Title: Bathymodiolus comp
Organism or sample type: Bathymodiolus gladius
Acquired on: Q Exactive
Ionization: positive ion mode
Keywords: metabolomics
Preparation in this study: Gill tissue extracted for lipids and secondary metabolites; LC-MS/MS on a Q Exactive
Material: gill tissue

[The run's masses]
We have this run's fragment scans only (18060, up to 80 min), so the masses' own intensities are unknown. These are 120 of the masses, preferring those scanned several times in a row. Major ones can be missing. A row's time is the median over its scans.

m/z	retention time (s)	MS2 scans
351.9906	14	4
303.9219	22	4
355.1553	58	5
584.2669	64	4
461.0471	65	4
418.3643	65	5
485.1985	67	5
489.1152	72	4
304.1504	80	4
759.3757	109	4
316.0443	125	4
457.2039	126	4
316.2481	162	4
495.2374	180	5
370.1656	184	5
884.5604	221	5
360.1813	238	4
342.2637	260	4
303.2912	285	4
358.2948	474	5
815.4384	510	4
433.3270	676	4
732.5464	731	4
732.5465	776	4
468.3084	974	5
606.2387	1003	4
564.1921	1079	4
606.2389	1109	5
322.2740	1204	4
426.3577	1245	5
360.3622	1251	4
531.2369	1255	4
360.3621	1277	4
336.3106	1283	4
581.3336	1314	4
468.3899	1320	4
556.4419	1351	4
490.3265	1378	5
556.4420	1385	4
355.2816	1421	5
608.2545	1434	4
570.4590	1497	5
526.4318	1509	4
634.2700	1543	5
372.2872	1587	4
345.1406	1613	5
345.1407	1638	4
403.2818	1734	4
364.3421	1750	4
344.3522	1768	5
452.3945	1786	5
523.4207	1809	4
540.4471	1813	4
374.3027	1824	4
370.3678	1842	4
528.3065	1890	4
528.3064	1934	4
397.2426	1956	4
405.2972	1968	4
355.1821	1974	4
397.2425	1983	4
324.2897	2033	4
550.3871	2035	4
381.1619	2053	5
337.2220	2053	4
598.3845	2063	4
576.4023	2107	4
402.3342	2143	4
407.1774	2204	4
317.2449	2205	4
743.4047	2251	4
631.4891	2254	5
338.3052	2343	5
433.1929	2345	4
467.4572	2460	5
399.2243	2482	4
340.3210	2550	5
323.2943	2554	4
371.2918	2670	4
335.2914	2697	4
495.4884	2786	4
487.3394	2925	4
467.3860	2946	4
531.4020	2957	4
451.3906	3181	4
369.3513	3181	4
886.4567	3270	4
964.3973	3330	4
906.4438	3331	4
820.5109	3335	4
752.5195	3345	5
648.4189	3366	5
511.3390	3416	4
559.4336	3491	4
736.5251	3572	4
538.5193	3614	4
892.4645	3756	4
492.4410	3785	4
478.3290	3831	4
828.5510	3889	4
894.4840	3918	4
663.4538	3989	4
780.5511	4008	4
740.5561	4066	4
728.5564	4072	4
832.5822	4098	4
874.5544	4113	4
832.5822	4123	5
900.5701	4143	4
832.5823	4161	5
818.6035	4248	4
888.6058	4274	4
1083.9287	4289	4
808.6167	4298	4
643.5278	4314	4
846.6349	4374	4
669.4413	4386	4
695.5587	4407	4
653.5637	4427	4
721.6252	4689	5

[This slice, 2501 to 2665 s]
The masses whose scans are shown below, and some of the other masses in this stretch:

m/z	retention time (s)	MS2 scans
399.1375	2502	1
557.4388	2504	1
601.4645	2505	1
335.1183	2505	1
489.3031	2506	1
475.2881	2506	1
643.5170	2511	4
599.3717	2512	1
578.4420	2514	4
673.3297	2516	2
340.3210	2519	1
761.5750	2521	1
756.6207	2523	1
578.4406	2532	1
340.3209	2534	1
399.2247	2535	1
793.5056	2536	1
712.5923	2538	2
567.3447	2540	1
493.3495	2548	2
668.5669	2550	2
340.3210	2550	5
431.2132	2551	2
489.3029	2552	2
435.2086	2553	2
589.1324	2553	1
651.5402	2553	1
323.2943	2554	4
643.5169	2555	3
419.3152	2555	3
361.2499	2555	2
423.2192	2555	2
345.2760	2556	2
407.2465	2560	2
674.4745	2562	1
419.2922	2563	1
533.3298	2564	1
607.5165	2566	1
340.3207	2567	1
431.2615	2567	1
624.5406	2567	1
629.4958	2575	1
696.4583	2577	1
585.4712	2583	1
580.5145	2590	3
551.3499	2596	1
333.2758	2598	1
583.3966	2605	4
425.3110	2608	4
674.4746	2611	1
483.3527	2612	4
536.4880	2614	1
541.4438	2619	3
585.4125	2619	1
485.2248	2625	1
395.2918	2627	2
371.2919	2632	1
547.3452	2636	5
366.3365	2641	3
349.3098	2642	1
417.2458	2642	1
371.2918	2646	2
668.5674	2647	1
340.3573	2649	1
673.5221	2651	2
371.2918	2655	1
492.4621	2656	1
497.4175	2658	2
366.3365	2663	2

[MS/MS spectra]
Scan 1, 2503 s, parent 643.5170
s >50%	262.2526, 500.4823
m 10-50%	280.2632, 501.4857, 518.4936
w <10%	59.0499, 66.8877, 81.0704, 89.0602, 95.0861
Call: Composition C36H72N2O5P+; not identified further.

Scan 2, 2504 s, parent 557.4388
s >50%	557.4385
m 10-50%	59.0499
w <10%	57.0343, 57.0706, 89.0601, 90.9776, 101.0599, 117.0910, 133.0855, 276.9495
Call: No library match. No confident formula. Small ions: 117.0910 C6H13O2+, 101.0599 C5H9O2+, 89.0601 C4H9O2+. Often a marker: 89.0601 (polyethylene glycol unit); isomers are possible.

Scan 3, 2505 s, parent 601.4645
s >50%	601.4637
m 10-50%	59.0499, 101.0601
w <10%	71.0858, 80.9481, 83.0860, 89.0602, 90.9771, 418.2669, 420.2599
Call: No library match. No confident formula. Small ions: 101.0601 C5H9O2+, 89.0602 C4H9O2+, 83.0860 C6H11+, 71.0858 C5H11+. Often a marker: 89.0602 (polyethylene glycol unit); isomers are possible.

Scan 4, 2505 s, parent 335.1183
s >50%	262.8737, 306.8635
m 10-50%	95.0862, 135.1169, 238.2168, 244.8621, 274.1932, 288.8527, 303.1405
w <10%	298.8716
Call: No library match. No confident formula. Small ions: 135.1169 C10H15+, 95.0862 C7H11+.

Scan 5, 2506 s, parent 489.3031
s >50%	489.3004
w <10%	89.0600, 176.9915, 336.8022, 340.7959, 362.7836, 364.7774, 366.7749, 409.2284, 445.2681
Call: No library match. No confident formula. Small ions: 89.0600 C4H9O2+. Often a marker: 89.0600 (polyethylene glycol unit); isomers are possible.

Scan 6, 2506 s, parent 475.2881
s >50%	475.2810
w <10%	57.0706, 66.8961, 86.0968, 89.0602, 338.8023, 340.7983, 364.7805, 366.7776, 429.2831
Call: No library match. No confident formula. Neutral losses: CH2O2 to 429.2831. Small ions: 89.0602 C4H9O2+, 86.0968 C5H12N+. Often a marker: 89.0602 (polyethylene glycol unit), 86.0968 (leucine or isoleucine immonium); isomers are possible.

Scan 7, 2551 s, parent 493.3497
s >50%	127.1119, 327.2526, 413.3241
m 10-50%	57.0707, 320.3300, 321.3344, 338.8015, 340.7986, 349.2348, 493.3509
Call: Ion formula probably C27H50NaO6+.
Assigned peaks: 57.0707 C4H9+; 127.1119 C8H15O+; 327.2526 C17H36NaO4+; 413.3241 C22H46NaO5+ loss of C5H4O; 493.3509 C27H50NaO6+ precursor

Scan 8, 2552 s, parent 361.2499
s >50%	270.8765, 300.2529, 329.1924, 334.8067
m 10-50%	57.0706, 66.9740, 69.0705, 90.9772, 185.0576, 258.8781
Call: Ion formula probably C21H38KO2+. This ion alone may not settle the call.

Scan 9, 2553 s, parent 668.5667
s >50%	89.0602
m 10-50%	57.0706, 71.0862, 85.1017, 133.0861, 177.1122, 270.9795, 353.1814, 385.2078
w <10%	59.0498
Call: C36H78NO9+; most likely C36H74O9 as [M+NH4]+. No structure assigned. Likely class: Organooxygen compounds.
Assigned peaks: 57.0706 C4H9+; 59.0498 C3H7O+; 71.0862 C5H11+; 85.1017 C6H13+

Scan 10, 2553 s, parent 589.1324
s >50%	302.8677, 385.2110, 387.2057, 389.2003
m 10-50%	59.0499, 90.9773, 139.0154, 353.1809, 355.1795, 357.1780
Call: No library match. No confident formula.

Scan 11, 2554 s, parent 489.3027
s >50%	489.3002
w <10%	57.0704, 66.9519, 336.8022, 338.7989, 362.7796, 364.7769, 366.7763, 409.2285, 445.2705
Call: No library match. No confident formula. Small ions: 57.0704 C4H9+.

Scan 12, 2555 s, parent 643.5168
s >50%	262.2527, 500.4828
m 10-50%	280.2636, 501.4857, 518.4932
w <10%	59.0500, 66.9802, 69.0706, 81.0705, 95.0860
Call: Tentatively CCCCCCCCCC=CCCC=CC(O)C(COP(=O)(O)CCN)NC(=O)CCCCCCCCCCCCCCC or a related isomer (C36H71N2O5P, [M+H]+). Likely class: Sphingolipids.
Assigned peaks: 59.0500 C3H7O+; 69.0706 C5H9+; 81.0705 C6H9+; 95.0860 C7H11+; 280.2636 C18H34NO+; 500.4828 C34H62NO+
Possible structures for C36H71N2O5P [M+H]+ (probability): CCCCCCCCCC=CCCC=CC(O)C(COP(=O)(O)CCN)NC(=O)CCCCCCCCCCCCCCC (0.38); not listed (0.62)

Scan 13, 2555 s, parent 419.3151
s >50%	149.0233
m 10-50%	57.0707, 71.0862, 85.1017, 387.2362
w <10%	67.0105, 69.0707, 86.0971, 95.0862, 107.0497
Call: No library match. No confident formula. Small ions: 149.0233 C8H5O3+, 107.0497 C7H7O+, 95.0862 C7H11+, 86.0971 C5H12N+, 85.1017 C6H13+, 71.0862 C5H11+. Often a marker: 149.0233 (phthalate); isomers are possible.

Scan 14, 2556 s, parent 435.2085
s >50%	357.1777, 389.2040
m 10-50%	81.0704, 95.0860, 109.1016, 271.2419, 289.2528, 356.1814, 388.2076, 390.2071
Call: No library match. No confident formula. Neutral losses: CH2O2 to 389.2040. Small ions: 109.1016 C8H13+, 95.0860 C7H11+, 81.0704 C6H9+.

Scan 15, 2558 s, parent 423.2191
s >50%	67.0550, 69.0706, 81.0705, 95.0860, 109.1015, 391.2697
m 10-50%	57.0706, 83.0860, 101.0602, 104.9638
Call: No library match. No confident formula. Small ions: 109.1015 C8H13+, 101.0602 C5H9O2+, 95.0860 C7H11+, 83.0860 C6H11+, 81.0705 C6H9+.

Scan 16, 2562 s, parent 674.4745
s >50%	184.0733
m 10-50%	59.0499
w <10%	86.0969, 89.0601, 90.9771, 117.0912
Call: Fragments are those of a phosphatidylcholine. Mass fits PC 28:2, C36H68NO8P, as [M+H]+. Sum composition; the individual chains are not resolved.
Assigned peaks: 59.0499 C3H7O+; 86.0969 C5H12N+; 117.0912 C6H13O2+; 184.0733 C5H15NO4P+

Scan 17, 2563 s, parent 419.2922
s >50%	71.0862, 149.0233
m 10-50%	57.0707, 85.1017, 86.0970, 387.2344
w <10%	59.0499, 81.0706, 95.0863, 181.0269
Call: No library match. No confident formula. Small ions: 149.0233 C8H5O3+, 95.0863 C7H11+, 86.0970 C5H12N+, 85.1017 C6H13+, 81.0706 C6H9+, 71.0862 C5H11+. Often a marker: 149.0233 (phthalate); isomers are possible.

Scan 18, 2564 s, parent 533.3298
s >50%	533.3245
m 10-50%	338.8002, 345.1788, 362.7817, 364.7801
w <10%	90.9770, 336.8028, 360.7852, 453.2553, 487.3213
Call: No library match. No confident formula.

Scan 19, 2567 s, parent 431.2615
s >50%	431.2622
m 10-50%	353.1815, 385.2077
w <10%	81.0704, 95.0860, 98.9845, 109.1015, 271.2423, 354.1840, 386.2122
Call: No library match. No confident formula. Small ions: 109.1015 C8H13+, 95.0860 C7H11+, 81.0704 C6H9+.

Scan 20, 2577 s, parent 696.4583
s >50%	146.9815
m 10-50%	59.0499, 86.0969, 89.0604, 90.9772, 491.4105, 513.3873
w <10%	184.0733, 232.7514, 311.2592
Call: Probably PC 28:2, C36H68NO8P, as [M+Na]+.
Assigned peaks: 59.0499 C3H7O+; 86.0969 C5H12N+; 146.9815 C2H5NaO4P+; 311.2592 C19H35O3+; 491.4105 C31H55O4+

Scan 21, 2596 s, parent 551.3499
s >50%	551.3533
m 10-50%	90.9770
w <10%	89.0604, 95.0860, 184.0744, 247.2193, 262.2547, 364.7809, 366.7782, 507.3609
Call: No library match. No confident formula. Neutral losses: CO2 to 507.3609. Small ions: 95.0860 C7H11+, 89.0604 C4H9O2+.

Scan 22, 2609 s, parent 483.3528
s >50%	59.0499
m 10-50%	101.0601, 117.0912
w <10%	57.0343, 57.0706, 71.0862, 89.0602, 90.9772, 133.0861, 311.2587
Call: [M+H]+ of C24H50O9: PPG (8), CC(O)COC(C)COC(C)COC(C)COC(C)COC(C)COC(C)COC(C)CO, or an isomer much like it. Likely class: Organooxygen compounds.
Assigned peaks: 57.0343 C3H5O+; 59.0499 C3H7O+; 89.0602 C4H9O2+; 101.0601 C5H9O2+; 117.0912 C6H13O2+; 133.0861 C6H13O3+
Possible structures for C24H50O9 [M+H]+ (probability): PPG (8), CC(O)COC(C)COC(C)COC(C)COC(C)COC(C)COC(C)COC(C)CO (0.43); not listed (0.57)

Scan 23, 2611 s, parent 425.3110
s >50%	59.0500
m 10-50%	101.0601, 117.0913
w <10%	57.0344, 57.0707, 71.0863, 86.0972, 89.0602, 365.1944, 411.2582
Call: [M+H]+ of C21H44O8: PPG (7), CC(O)COC(C)COC(C)COC(C)COC(C)COC(C)COC(C)CO, or an isomer much like it.
Assigned peaks: 57.0344 C3H5O+; 57.0707 C4H9+; 59.0500 C3H7O+; 71.0863 C5H11+; 89.0602 C4H9O2+; 101.0601 C5H9O2+; 117.0913 C6H13O2+
Possible structures for C21H44O8 [M+H]+ (probability): PPG (7), CC(O)COC(C)COC(C)COC(C)COC(C)COC(C)COC(C)CO (0.47); not listed (0.53)

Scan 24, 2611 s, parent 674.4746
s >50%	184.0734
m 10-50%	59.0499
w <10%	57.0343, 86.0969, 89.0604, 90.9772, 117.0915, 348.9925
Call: [M+H]+ of PC 28:2, C36H68NO8P (rule-based lipid annotation).
Assigned peaks: 57.0343 C3H5O+; 59.0499 C3H7O+; 117.0915 C6H13O2+; 184.0734 C5H15NO4P+

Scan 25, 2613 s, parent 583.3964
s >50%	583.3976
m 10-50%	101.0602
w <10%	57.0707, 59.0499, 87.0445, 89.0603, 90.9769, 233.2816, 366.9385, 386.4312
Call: C34H56NaO6+; most likely C34H56O6 as [M+Na]+. No structure assigned. This ion alone may not settle the call.
Assigned peaks: 57.0707 C4H9+; 59.0499 C3H7O+; 87.0445 C4H7O2+; 101.0602 C5H9O2+; 583.3976 C34H56NaO6+ precursor

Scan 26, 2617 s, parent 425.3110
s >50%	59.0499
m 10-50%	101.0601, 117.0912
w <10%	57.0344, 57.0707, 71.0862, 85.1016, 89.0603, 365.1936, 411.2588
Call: [M+H]+ of C21H44O8: PPG (7), CC(O)COC(C)COC(C)COC(C)COC(C)COC(C)COC(C)CO, or an isomer much like it. Likely class: Organooxygen compounds.
Assigned peaks: 57.0344 C3H5O+; 57.0707 C4H9+; 59.0499 C3H7O+; 71.0862 C5H11+; 85.1016 C6H13+; 89.0603 C4H9O2+; 101.0601 C5H9O2+; 117.0912 C6H13O2+
Possible structures for C21H44O8 [M+H]+ (probability): PPG (7), CC(O)COC(C)COC(C)COC(C)COC(C)COC(C)COC(C)CO (0.47); not listed (0.53)

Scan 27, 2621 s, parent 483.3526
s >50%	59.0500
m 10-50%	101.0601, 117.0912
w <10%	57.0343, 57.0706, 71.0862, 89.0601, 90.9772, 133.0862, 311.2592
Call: [M+H]+ of C24H50O9: PPG (8), CC(O)COC(C)COC(C)COC(C)COC(C)COC(C)COC(C)COC(C)CO, or an isomer much like it. Likely class: Organooxygen compounds.
Assigned peaks: 57.0343 C3H5O+; 59.0500 C3H7O+; 71.0862 C5H11+; 89.0601 C4H9O2+; 101.0601 C5H9O2+; 117.0912 C6H13O2+; 133.0862 C6H13O3+
Possible structures for C24H50O9 [M+H]+ (probability): PPG (8), CC(O)COC(C)COC(C)COC(C)COC(C)COC(C)COC(C)COC(C)CO (0.43); not listed (0.57)

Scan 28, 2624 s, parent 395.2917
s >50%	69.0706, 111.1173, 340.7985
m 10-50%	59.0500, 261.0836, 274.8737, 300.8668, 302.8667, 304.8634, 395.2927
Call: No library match. No confident formula. Small ions: 111.1173 C8H15+, 69.0706 C5H9+.

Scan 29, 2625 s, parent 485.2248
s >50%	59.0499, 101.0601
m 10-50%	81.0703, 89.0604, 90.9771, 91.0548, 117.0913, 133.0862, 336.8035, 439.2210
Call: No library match. No confident formula. Neutral losses: CH2O2 to 439.2210. Small ions: 133.0862 C6H13O3+, 117.0913 C6H13O2+, 101.0601 C5H9O2+, 91.0548 C7H7+, 89.0604 C4H9O2+, 81.0703 C6H9+. Often a marker: 133.0862 (polyethylene glycol unit), 91.0548 (benzyl or tropylium), 89.0604 (polyethylene glycol unit); isomers are possible.

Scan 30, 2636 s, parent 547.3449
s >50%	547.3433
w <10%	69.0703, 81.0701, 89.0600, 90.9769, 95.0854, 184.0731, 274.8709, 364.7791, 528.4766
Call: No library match. No confident formula. Small ions: 95.0854 C7H11+, 89.0600 C4H9O2+, 81.0701 C6H9+, 69.0703 C5H9+. Often a marker: 89.0600 (polyethylene glycol unit); isomers are possible.

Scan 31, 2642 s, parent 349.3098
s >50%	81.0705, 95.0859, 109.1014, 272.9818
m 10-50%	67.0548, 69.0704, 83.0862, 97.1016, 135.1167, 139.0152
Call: Ion formula probably C23H41O2+. The call may need more than this one scan.
Assigned peaks: 67.0548 C5H7+; 69.0704 C5H9+; 81.0705 C6H9+; 83.0862 C6H11+; 95.0859 C7H11+; 97.1016 C7H13+; 109.1014 C8H13+; 135.1167 C10H15+

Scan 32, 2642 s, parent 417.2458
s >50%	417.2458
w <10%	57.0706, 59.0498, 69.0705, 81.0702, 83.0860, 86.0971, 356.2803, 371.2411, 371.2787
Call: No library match. No confident formula. Neutral losses: CH2O2 to 371.2411. Small ions: 86.0971 C5H12N+, 83.0860 C6H11+, 81.0702 C6H9+, 69.0705 C5H9+, 59.0498 C3H7O+, 57.0706 C4H9+.

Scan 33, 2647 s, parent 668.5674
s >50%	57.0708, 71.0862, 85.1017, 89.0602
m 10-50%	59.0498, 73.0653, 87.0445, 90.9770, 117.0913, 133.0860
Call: C36H78NO9+; most likely C36H74O9 as [M+NH4]+. No structure assigned.
Assigned peaks: 57.0708 C4H9+; 59.0498 C3H7O+; 71.0862 C5H11+; 73.0653 C4H9O+; 85.1017 C6H13+; 87.0445 C4H7O2+; 117.0913 C6H13O2+

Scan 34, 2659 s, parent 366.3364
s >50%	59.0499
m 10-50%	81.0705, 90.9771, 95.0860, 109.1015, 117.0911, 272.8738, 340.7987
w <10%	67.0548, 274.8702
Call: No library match. No confident formula. Small ions: 117.0911 C6H13O2+, 109.1015 C8H13+, 95.0860 C7H11+, 81.0705 C6H9+, 67.0548 C5H7+.

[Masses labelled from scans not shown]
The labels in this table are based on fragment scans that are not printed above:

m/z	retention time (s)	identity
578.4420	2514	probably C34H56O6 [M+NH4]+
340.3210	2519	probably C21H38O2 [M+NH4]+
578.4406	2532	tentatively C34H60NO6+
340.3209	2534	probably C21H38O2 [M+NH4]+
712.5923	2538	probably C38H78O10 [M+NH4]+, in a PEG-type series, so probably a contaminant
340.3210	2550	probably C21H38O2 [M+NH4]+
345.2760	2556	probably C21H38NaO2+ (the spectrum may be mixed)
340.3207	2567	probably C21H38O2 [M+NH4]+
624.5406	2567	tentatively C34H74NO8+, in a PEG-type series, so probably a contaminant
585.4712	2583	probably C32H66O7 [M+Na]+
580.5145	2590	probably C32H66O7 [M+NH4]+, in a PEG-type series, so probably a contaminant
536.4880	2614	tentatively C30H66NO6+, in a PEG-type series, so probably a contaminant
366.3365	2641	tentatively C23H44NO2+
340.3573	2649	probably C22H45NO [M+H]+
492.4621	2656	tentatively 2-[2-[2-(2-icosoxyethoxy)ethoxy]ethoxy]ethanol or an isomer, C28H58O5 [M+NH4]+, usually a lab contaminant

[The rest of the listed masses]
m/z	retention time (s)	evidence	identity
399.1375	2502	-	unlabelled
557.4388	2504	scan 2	unlabelled
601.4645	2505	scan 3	unlabelled
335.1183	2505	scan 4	unlabelled
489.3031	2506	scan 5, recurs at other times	unlabelled (perhaps background, or a peak's tail)
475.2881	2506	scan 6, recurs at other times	unlabelled (perhaps background, or a peak's tail)
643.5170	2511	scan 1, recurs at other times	probably C36H72N2O5P+ (perhaps background, or a peak's tail)
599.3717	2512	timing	probably [M+K]+ of the molecule that gives 578.4420 (C34H56O6)
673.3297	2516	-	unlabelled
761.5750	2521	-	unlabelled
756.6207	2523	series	likely a PEG-type polymer or detergent, one of a series 44.026 Da apart in neutral mass
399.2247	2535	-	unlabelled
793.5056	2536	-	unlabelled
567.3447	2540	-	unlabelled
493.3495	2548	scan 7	tentatively C27H50NaO6+
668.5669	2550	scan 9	probably C36H74O9 [M+NH4]+, in a PEG-type series, so probably a contaminant
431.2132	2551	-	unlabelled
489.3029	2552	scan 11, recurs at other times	unlabelled (perhaps background, or a peak's tail)
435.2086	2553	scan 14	unlabelled
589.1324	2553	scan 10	unlabelled
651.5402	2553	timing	probably [M+H]+ of the molecule that gives 668.5669 (C36H74O9), in a PEG-type series, so probably a contaminant
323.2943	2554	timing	probably [M+H]+ of the molecule that gives 340.3210 (C21H38O2)
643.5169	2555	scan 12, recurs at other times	tentatively CCCCCCCCCC=CCCC=CC(O)C(COP(=O)(O)CCN)NC(=O)CCCCCCCCCCCCCCC or an isomer, C36H71N2O5P [M+H]+ (perhaps background, or a peak's tail)
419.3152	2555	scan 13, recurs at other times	unlabelled (perhaps background, or a peak's tail)
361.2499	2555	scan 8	tentatively C21H38KO2+
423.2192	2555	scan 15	unlabelled
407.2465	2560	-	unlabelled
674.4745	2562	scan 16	PC 28:2, C36H68NO8P [M+H]+
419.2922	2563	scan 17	unlabelled
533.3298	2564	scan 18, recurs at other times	unlabelled (perhaps background, or a peak's tail)
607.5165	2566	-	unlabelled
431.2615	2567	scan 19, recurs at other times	unlabelled (perhaps background, or a peak's tail)
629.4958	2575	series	likely a PEG-type polymer or detergent, one of a series 44.026 Da apart in neutral mass
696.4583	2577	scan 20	likely PC 28:2, C36H68NO8P [M+Na]+
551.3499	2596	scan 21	unlabelled
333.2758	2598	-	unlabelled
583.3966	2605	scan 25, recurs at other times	probably C34H56O6 [M+Na]+ (perhaps background, or a peak's tail)
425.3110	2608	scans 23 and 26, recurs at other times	PPG (7) or an isomer, C21H44O8 [M+H]+, usually a lab contaminant (perhaps background, or a peak's tail)
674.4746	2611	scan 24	PC 28:2, C36H68NO8P [M+H]+
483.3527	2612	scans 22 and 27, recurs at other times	PPG (8) or an isomer, C24H50O9 [M+H]+, usually a lab contaminant (perhaps background, or a peak's tail)
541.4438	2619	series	likely a PEG-type polymer or detergent, one of a series 44.026 Da apart in neutral mass
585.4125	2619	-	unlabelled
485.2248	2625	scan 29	unlabelled
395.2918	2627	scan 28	unlabelled
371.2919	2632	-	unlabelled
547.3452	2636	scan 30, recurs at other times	unlabelled (perhaps background, or a peak's tail)
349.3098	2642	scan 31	tentatively C23H41O2+
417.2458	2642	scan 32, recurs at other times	unlabelled (perhaps background, or a peak's tail)
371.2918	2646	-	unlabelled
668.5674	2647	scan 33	probably C36H74O9 [M+NH4]+, in a PEG-type series, so probably a contaminant
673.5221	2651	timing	probably [M+Na]+ of the molecule that gives 668.5674 (C36H74O9), in a PEG-type series, so probably a contaminant
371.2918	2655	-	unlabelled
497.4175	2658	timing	probably [M+Na]+ of the molecule that gives 492.4621 (C28H58O5), usually a lab contaminant
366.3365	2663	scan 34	unlabelled

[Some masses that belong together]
- At 2514 s, 2 masses probably come from one molecule, C34H56O6: 578.4420 [M+NH4]+ and 599.3717 [M+K]+.
- At 2550 s, 2 masses probably come from one molecule, C36H74O9, in a PEG-type series, so probably a contaminant: 668.5669 [M+NH4]+ and 651.5402 [M+H]+.
- At 2550 s, 2 masses probably come from one molecule, C21H38O2: 340.3210 [M+NH4]+ and 323.2943 [M+H]+.
- At 2647 s, 2 masses probably come from one molecule, C36H74O9, in a PEG-type series, so probably a contaminant: 668.5674 [M+NH4]+ and 673.5221 [M+Na]+.
- At 2656 s, 2 masses probably come from one molecule, tentatively 2-[2-[2-(2-icosoxyethoxy)ethoxy]ethoxy]ethanol or an isomer (C28H58O5), usually a lab contaminant: 492.4621 [M+NH4]+ and 497.4175 [M+Na]+.